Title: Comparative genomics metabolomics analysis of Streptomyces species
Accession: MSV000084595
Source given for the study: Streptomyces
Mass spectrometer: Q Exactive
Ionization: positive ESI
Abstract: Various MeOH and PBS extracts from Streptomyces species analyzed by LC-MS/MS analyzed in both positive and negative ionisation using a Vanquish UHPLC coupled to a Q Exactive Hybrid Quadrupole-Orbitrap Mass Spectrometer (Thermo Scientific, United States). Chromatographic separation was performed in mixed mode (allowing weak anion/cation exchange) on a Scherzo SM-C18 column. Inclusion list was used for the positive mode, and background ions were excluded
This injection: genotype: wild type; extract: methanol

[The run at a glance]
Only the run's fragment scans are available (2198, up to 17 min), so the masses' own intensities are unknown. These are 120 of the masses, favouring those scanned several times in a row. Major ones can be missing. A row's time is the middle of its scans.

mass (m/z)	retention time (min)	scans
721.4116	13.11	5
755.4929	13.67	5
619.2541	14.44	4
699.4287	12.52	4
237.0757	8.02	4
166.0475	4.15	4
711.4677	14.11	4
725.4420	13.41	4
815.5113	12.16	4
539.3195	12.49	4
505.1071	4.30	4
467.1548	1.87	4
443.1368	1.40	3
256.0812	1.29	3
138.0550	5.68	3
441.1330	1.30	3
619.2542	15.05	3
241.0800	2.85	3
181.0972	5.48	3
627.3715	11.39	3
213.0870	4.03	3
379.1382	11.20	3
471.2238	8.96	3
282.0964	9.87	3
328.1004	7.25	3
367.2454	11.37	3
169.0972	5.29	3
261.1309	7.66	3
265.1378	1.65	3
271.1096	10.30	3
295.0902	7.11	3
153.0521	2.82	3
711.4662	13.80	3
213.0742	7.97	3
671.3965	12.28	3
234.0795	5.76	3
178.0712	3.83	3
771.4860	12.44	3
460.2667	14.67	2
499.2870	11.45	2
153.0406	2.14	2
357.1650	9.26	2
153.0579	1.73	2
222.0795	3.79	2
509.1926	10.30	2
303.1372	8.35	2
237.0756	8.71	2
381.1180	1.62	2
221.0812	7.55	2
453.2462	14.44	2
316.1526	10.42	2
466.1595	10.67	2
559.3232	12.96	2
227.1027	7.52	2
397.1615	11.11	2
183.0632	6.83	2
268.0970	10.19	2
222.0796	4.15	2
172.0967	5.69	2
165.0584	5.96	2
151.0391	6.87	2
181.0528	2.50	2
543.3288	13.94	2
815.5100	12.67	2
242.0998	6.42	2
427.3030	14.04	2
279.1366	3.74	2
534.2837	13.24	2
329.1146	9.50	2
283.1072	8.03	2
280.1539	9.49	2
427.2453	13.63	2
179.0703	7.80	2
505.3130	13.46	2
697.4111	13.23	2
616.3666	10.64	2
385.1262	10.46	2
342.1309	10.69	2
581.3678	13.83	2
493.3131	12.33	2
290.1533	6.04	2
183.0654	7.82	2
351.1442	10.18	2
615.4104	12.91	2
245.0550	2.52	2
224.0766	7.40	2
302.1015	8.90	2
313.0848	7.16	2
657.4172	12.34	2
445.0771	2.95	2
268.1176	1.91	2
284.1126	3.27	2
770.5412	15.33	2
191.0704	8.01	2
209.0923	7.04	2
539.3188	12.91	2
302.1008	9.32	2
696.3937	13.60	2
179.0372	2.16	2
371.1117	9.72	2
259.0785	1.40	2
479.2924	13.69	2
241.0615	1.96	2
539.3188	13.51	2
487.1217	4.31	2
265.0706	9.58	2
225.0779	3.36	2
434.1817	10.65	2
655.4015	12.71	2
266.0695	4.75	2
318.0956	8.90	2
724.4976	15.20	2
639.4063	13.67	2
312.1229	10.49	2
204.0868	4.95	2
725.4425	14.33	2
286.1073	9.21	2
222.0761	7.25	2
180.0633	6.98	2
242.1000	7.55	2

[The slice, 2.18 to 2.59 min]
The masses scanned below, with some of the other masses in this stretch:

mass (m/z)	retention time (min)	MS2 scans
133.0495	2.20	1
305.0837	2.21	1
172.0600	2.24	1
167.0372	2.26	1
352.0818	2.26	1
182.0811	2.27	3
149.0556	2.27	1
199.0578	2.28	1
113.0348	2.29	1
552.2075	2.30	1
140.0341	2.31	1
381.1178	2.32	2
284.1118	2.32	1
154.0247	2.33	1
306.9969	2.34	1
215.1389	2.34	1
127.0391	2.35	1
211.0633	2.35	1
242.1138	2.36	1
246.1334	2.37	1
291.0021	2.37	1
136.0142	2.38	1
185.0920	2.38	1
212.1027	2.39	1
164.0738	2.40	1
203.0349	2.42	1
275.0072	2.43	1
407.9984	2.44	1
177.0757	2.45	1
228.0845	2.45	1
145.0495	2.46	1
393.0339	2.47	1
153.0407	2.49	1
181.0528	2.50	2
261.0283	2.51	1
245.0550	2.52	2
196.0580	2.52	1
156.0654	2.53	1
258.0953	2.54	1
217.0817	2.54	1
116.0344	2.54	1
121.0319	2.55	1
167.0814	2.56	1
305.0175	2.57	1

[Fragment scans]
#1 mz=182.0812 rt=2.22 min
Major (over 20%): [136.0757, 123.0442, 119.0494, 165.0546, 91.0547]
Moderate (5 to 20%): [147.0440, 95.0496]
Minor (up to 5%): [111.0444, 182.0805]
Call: Level 2: Tyrosine | C9H11NO3 | [M+H]+ | NC(Cc1ccc(O)cc1)C(=O)O. Class: Carboxylic acids and derivatives.
Peaks:
182.0805 C9H12NO3+ precursor
165.0546 C9H9O3+ (loss of NH3)
147.0440 C9H7O2+ (loss of H2O + NH3)
136.0757 C8H10NO+ (loss of CH2O2)
123.0442 C7H7O2+ (loss of C2H5NO)
119.0494 C8H7O+ (loss of CH5NO2)
95.0496 C6H7O+ (loss of C3H5NO2)
91.0547 C7H7+ (loss of C2H5NO3)

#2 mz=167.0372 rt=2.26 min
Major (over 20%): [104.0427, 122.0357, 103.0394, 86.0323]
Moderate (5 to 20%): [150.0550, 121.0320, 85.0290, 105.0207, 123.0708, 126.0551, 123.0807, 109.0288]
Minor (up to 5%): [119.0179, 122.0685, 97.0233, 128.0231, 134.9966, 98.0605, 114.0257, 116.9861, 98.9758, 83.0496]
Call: Tentative composition C5H11O4S+. This spectrum alone may not be enough to confirm it. Much of the strong signal is not assigned to this ion.

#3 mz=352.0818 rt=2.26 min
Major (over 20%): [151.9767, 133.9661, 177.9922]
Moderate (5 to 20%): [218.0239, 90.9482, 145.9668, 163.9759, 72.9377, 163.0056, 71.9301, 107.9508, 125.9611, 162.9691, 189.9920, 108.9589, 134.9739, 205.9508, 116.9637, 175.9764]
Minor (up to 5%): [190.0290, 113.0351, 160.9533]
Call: Likely iron adduct ion: FeC12H24O8+. (p = 0.87)

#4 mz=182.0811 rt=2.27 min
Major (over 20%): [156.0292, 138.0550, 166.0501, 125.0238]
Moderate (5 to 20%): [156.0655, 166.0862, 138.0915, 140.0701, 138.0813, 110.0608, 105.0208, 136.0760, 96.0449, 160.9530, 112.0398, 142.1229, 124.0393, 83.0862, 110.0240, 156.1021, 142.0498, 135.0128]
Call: Likely formula C9H11NO3 ([M+H]+, ion C9H12NO3+). (p = 0.84).
Peaks:
166.0501 C8H8NO3+ (loss of CH4)
156.0655 C7H10NO3+ (loss of C2H2)
142.0498 C6H8NO3+ (loss of C3H4)
140.0701 C7H10NO2+ (loss of C2H2O)
138.0915 C8H12NO+ (loss of CO2)
138.0550 C7H8NO2+ (loss of C2H4O)
136.0760 C8H10NO+ (loss of CH2O2)
125.0238 C6H5O3+ (loss of C3H7N)
124.0393 C6H6NO2+ (loss of C3H6O)
112.0398 C5H6NO2+ (loss of C4H6O)
110.0608 C6H8NO+ (loss of C3H4O2)
110.0240 C5H4NO2+ (loss of C4H8O)
96.0449 C5H6NO+ (loss of C4H6O2)
83.0862 C6H11+ (loss of C3HNO3)

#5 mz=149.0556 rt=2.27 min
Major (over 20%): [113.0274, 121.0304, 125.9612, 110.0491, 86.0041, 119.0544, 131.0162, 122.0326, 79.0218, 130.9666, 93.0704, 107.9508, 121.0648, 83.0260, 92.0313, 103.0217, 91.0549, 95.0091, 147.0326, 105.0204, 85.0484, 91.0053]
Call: Unassigned.

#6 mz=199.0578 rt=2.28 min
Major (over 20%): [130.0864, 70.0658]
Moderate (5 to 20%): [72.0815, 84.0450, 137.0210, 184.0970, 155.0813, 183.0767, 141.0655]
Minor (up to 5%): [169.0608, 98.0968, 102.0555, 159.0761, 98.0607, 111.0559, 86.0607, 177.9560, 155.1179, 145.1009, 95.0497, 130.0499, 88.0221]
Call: No confident match or formula.

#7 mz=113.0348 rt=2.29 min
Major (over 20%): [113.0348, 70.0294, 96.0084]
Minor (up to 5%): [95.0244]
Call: [M+H]+ of C4H4N2O2, probably Uracil, O=c1cc[nH]c(=O)[nH]1. (p = 0.80). Likely class: Diazines.
Ranked candidates for C4H4N2O2 [M+H]+:
0.80 Uracil, O=c1cc[nH]c(=O)[nH]1
0.20 not listed
Peaks:
113.0348 C4H5N2O2+ precursor
96.0084 C4H2NO2+ (loss of NH3)
95.0244 C4H3N2O+ (loss of H2O)
70.0294 C3H4NO+ (loss of HNCO)

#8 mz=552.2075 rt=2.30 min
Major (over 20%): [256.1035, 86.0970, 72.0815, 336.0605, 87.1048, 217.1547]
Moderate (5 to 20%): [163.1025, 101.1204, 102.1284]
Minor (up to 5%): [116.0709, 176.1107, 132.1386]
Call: Low-mass fragments fit 102.1284 C6H16N+, 86.0970 C5H12N+, 72.0815 C4H10N+. Often a marker: 86.0970 (leucine or isoleucine immonium); isomers are possible.

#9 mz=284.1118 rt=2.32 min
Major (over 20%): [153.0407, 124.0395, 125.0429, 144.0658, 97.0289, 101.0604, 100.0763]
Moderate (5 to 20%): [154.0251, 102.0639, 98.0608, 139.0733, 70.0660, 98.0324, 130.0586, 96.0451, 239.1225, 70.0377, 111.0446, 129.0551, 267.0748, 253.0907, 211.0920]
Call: Low-mass fragments fit 144.0658 C6H10NO3+, 129.0551 C6H9O3+, 124.0395 C6H6NO2+, 111.0446 C6H7O2+, 101.0604 C5H9O2+, 100.0763 C5H10NO+, 98.0608 C5H8NO+, 97.0289 C5H5O2+, 96.0451 C5H6NO+.

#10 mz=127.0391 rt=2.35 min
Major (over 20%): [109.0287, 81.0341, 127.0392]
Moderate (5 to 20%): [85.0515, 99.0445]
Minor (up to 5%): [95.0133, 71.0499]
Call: Ion formula C6H7O3+; adduct and structure open. (p = 1.00).
Peaks:
127.0392 C6H7O3+ precursor
109.0287 C6H5O2+ (loss of H2O)
99.0445 C5H7O2+ (loss of CO)
95.0133 C5H3O2+ (loss of CH4O)
81.0341 C5H5O+ (loss of CH2O2)
71.0499 C4H7O+ (loss of C2O2)

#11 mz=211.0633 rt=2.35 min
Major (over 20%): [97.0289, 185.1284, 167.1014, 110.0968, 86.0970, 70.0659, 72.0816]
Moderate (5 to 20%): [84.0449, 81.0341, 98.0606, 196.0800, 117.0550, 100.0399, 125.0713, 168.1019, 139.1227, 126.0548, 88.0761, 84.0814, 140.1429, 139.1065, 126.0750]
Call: Low-mass fragments fit 125.0713 C6H9N2O+, 117.0550 C5H9O3+, 110.0968 C7H12N+, 98.0606 C5H8NO+, 84.0814 C5H10N+, 84.0449 C4H6NO+, 81.0341 C5H5O+, 70.0659 C4H8N+. Often a marker: 84.0449 (glutamate or glutamine fragment), 70.0659 (proline immonium); isomers are possible.

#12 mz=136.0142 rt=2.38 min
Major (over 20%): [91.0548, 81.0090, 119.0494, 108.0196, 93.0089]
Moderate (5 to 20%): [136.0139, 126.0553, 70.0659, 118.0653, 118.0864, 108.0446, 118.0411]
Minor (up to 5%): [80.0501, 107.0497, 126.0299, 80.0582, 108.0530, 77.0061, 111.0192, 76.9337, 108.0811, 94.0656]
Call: Tentative composition C5H2N3O2+. Another ion of the same compound would help confirm this. (p = 0.75).
Peaks:
136.0139 C5H2N3O2+ precursor
108.0196 C4H2N3O+ (loss of CO)
93.0089 C4HN2O+ (loss of HNCO)
81.0090 C3HN2O+ (loss of C2HNO)

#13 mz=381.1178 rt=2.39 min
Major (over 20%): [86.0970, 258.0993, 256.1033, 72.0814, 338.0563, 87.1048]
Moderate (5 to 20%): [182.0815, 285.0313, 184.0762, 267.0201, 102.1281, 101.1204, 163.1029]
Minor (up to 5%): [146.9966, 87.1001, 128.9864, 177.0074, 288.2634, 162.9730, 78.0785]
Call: Low-mass fragments fit 102.1281 C6H16N+, 86.0970 C5H12N+, 72.0814 C4H10N+.

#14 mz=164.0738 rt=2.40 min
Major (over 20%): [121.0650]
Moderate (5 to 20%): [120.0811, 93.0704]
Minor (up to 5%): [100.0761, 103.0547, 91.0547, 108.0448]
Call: Ion formula C6H14NO2S+; adduct and structure open. A better scan would help confirm this. Much of the strong signal is not assigned to this ion.

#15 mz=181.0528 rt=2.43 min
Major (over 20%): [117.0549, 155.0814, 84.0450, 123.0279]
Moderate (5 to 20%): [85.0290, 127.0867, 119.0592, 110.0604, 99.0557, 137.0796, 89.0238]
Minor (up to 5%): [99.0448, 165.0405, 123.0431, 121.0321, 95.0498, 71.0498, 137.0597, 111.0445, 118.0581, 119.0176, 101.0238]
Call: Tentative composition C6H13O4S+. Much of the strong signal is not assigned to this ion.

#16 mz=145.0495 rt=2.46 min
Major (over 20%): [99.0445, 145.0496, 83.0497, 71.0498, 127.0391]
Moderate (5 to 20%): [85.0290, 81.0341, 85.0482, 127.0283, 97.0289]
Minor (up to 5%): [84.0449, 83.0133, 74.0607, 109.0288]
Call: Ion formula C6H9O4+; adduct and structure open. (p = 1.00).
Peaks:
145.0496 C6H9O4+ precursor
127.0391 C6H7O3+ (loss of H2O)
99.0445 C5H7O2+ (loss of CH2O2)
97.0289 C5H5O2+ (loss of CH4O2)
85.0290 C4H5O2+ (loss of C2H4O2)
83.0497 C5H7O+ (loss of CH2O3)
81.0341 C5H5O+ (loss of CH2O2 + H2O)
71.0498 C4H7O+ (loss of C2H2O3)

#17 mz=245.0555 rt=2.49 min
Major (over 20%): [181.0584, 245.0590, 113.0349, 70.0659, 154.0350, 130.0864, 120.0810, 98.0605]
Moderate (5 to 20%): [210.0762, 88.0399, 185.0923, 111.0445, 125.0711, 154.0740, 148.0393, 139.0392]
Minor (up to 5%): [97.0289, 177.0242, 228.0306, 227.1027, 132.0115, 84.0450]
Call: Low-mass fragments fit 148.0393 C8H6NO2+, 120.0810 C8H10N+, 113.0349 C4H5N2O2+, 111.0445 C6H7O2+, 98.0605 C5H8NO+, 88.0399 C3H6NO2+, 70.0659 C4H8N+. Often a marker: 120.0810 (phenylalanine immonium), 70.0659 (proline immonium); isomers are possible.

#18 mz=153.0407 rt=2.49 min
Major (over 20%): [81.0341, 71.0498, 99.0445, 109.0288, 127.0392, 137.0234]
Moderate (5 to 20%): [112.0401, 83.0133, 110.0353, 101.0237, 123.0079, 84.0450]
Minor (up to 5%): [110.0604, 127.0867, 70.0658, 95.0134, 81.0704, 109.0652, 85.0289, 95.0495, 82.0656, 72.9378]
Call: Tentative composition C5H5N4O2+. A better scan would help confirm this. Much of the strong signal is not assigned to this ion.

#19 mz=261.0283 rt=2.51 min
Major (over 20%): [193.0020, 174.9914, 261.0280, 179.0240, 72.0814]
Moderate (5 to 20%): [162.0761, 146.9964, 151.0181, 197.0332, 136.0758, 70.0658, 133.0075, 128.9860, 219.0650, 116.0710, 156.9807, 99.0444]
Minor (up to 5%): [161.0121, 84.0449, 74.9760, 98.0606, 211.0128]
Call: Likely metal adduct ion. (p = 0.76)

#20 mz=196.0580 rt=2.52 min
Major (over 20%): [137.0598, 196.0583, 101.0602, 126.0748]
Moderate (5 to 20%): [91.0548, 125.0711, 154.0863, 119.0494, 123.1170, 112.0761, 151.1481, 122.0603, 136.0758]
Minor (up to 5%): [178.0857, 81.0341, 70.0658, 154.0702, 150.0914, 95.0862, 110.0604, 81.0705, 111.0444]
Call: Tentative composition C7H11NNaO4+. Another ion of the same compound would help confirm this.

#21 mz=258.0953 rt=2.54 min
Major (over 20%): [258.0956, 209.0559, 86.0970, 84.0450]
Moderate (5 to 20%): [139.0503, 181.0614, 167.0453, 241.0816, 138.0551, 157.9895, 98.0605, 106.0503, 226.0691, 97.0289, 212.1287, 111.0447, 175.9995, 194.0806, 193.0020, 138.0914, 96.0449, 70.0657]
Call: Losses from the precursor: CH4O to 226.0691, CH2O2 + H2O to 194.0806. Low-mass fragments fit 139.0503 C6H7N2O2+, 138.0914 C8H12NO+, 106.0503 C3H8NO3+, 98.0605 C5H8NO+, 96.0449 C5H6NO+, 86.0970 C5H12N+, 84.0450 C4H6NO+, 70.0657 C4H8N+. Often a marker: 86.0970 (leucine or isoleucine immonium), 84.0450 (glutamate or glutamine fragment), 70.0657 (proline immonium); isomers are possible.

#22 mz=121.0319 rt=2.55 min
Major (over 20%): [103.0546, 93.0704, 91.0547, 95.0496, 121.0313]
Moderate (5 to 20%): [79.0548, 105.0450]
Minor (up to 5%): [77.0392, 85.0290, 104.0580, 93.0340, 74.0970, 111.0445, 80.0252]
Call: Unknown.

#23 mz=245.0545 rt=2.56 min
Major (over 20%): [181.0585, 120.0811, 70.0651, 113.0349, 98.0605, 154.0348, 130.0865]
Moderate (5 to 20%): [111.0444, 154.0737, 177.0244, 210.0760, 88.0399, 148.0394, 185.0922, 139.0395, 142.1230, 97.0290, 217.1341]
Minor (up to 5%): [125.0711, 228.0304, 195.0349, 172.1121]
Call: Low-mass fragments fit 139.0395 C7H7O3+, 120.0811 C8H10N+, 113.0349 C4H5N2O2+, 111.0444 C6H7O2+, 98.0605 C5H8NO+, 97.0290 C5H5O2+, 88.0399 C3H6NO2+, 70.0651 C4H8N+. Often a marker: 120.0811 (phenylalanine immonium), 70.0651 (proline immonium); isomers are possible.

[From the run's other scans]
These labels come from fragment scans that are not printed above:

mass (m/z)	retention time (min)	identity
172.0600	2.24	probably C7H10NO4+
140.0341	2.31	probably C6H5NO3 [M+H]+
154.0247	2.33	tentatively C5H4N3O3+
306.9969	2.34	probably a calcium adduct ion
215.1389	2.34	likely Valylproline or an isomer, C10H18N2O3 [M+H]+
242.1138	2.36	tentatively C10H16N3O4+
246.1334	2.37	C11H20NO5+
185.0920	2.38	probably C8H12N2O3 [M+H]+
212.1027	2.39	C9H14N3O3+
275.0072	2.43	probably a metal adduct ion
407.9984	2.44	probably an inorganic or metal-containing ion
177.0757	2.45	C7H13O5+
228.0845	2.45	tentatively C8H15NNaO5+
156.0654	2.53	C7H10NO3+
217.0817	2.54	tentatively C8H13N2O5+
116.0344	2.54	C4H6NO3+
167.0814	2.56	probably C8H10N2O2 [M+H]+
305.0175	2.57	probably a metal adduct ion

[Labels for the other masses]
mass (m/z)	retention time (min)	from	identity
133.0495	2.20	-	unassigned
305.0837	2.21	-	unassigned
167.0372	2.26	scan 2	tentatively C5H11O4S+ (the spectrum may be mixed)
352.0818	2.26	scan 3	probably an iron adduct ion
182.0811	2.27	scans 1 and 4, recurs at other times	putatively Tyrosine, C9H11NO3 [M+H]+ (perhaps background, or a peak's tail)
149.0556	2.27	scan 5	unassigned
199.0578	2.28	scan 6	unassigned
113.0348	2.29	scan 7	likely Uracil, C4H4N2O2 [M+H]+
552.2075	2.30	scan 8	unassigned
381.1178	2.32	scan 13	unassigned
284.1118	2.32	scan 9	unassigned
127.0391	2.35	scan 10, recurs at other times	C6H7O3+ (perhaps background, or a peak's tail)
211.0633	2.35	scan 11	unassigned
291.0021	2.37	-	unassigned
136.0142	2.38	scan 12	tentatively C5H2N3O2+
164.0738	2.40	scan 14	probably C6H14NO2S+ (the spectrum may be mixed)
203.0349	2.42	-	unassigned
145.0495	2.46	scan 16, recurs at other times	C6H9O4+ (perhaps background, or a peak's tail)
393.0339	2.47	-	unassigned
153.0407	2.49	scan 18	tentatively C5H5N4O2+ (the spectrum may be mixed)
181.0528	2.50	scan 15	tentatively C6H13O4S+ (the spectrum may be mixed)
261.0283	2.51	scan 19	probably a metal adduct ion
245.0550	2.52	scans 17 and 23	unassigned
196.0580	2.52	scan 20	tentatively C7H11NNaO4+
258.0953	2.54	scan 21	unassigned
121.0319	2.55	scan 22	unassigned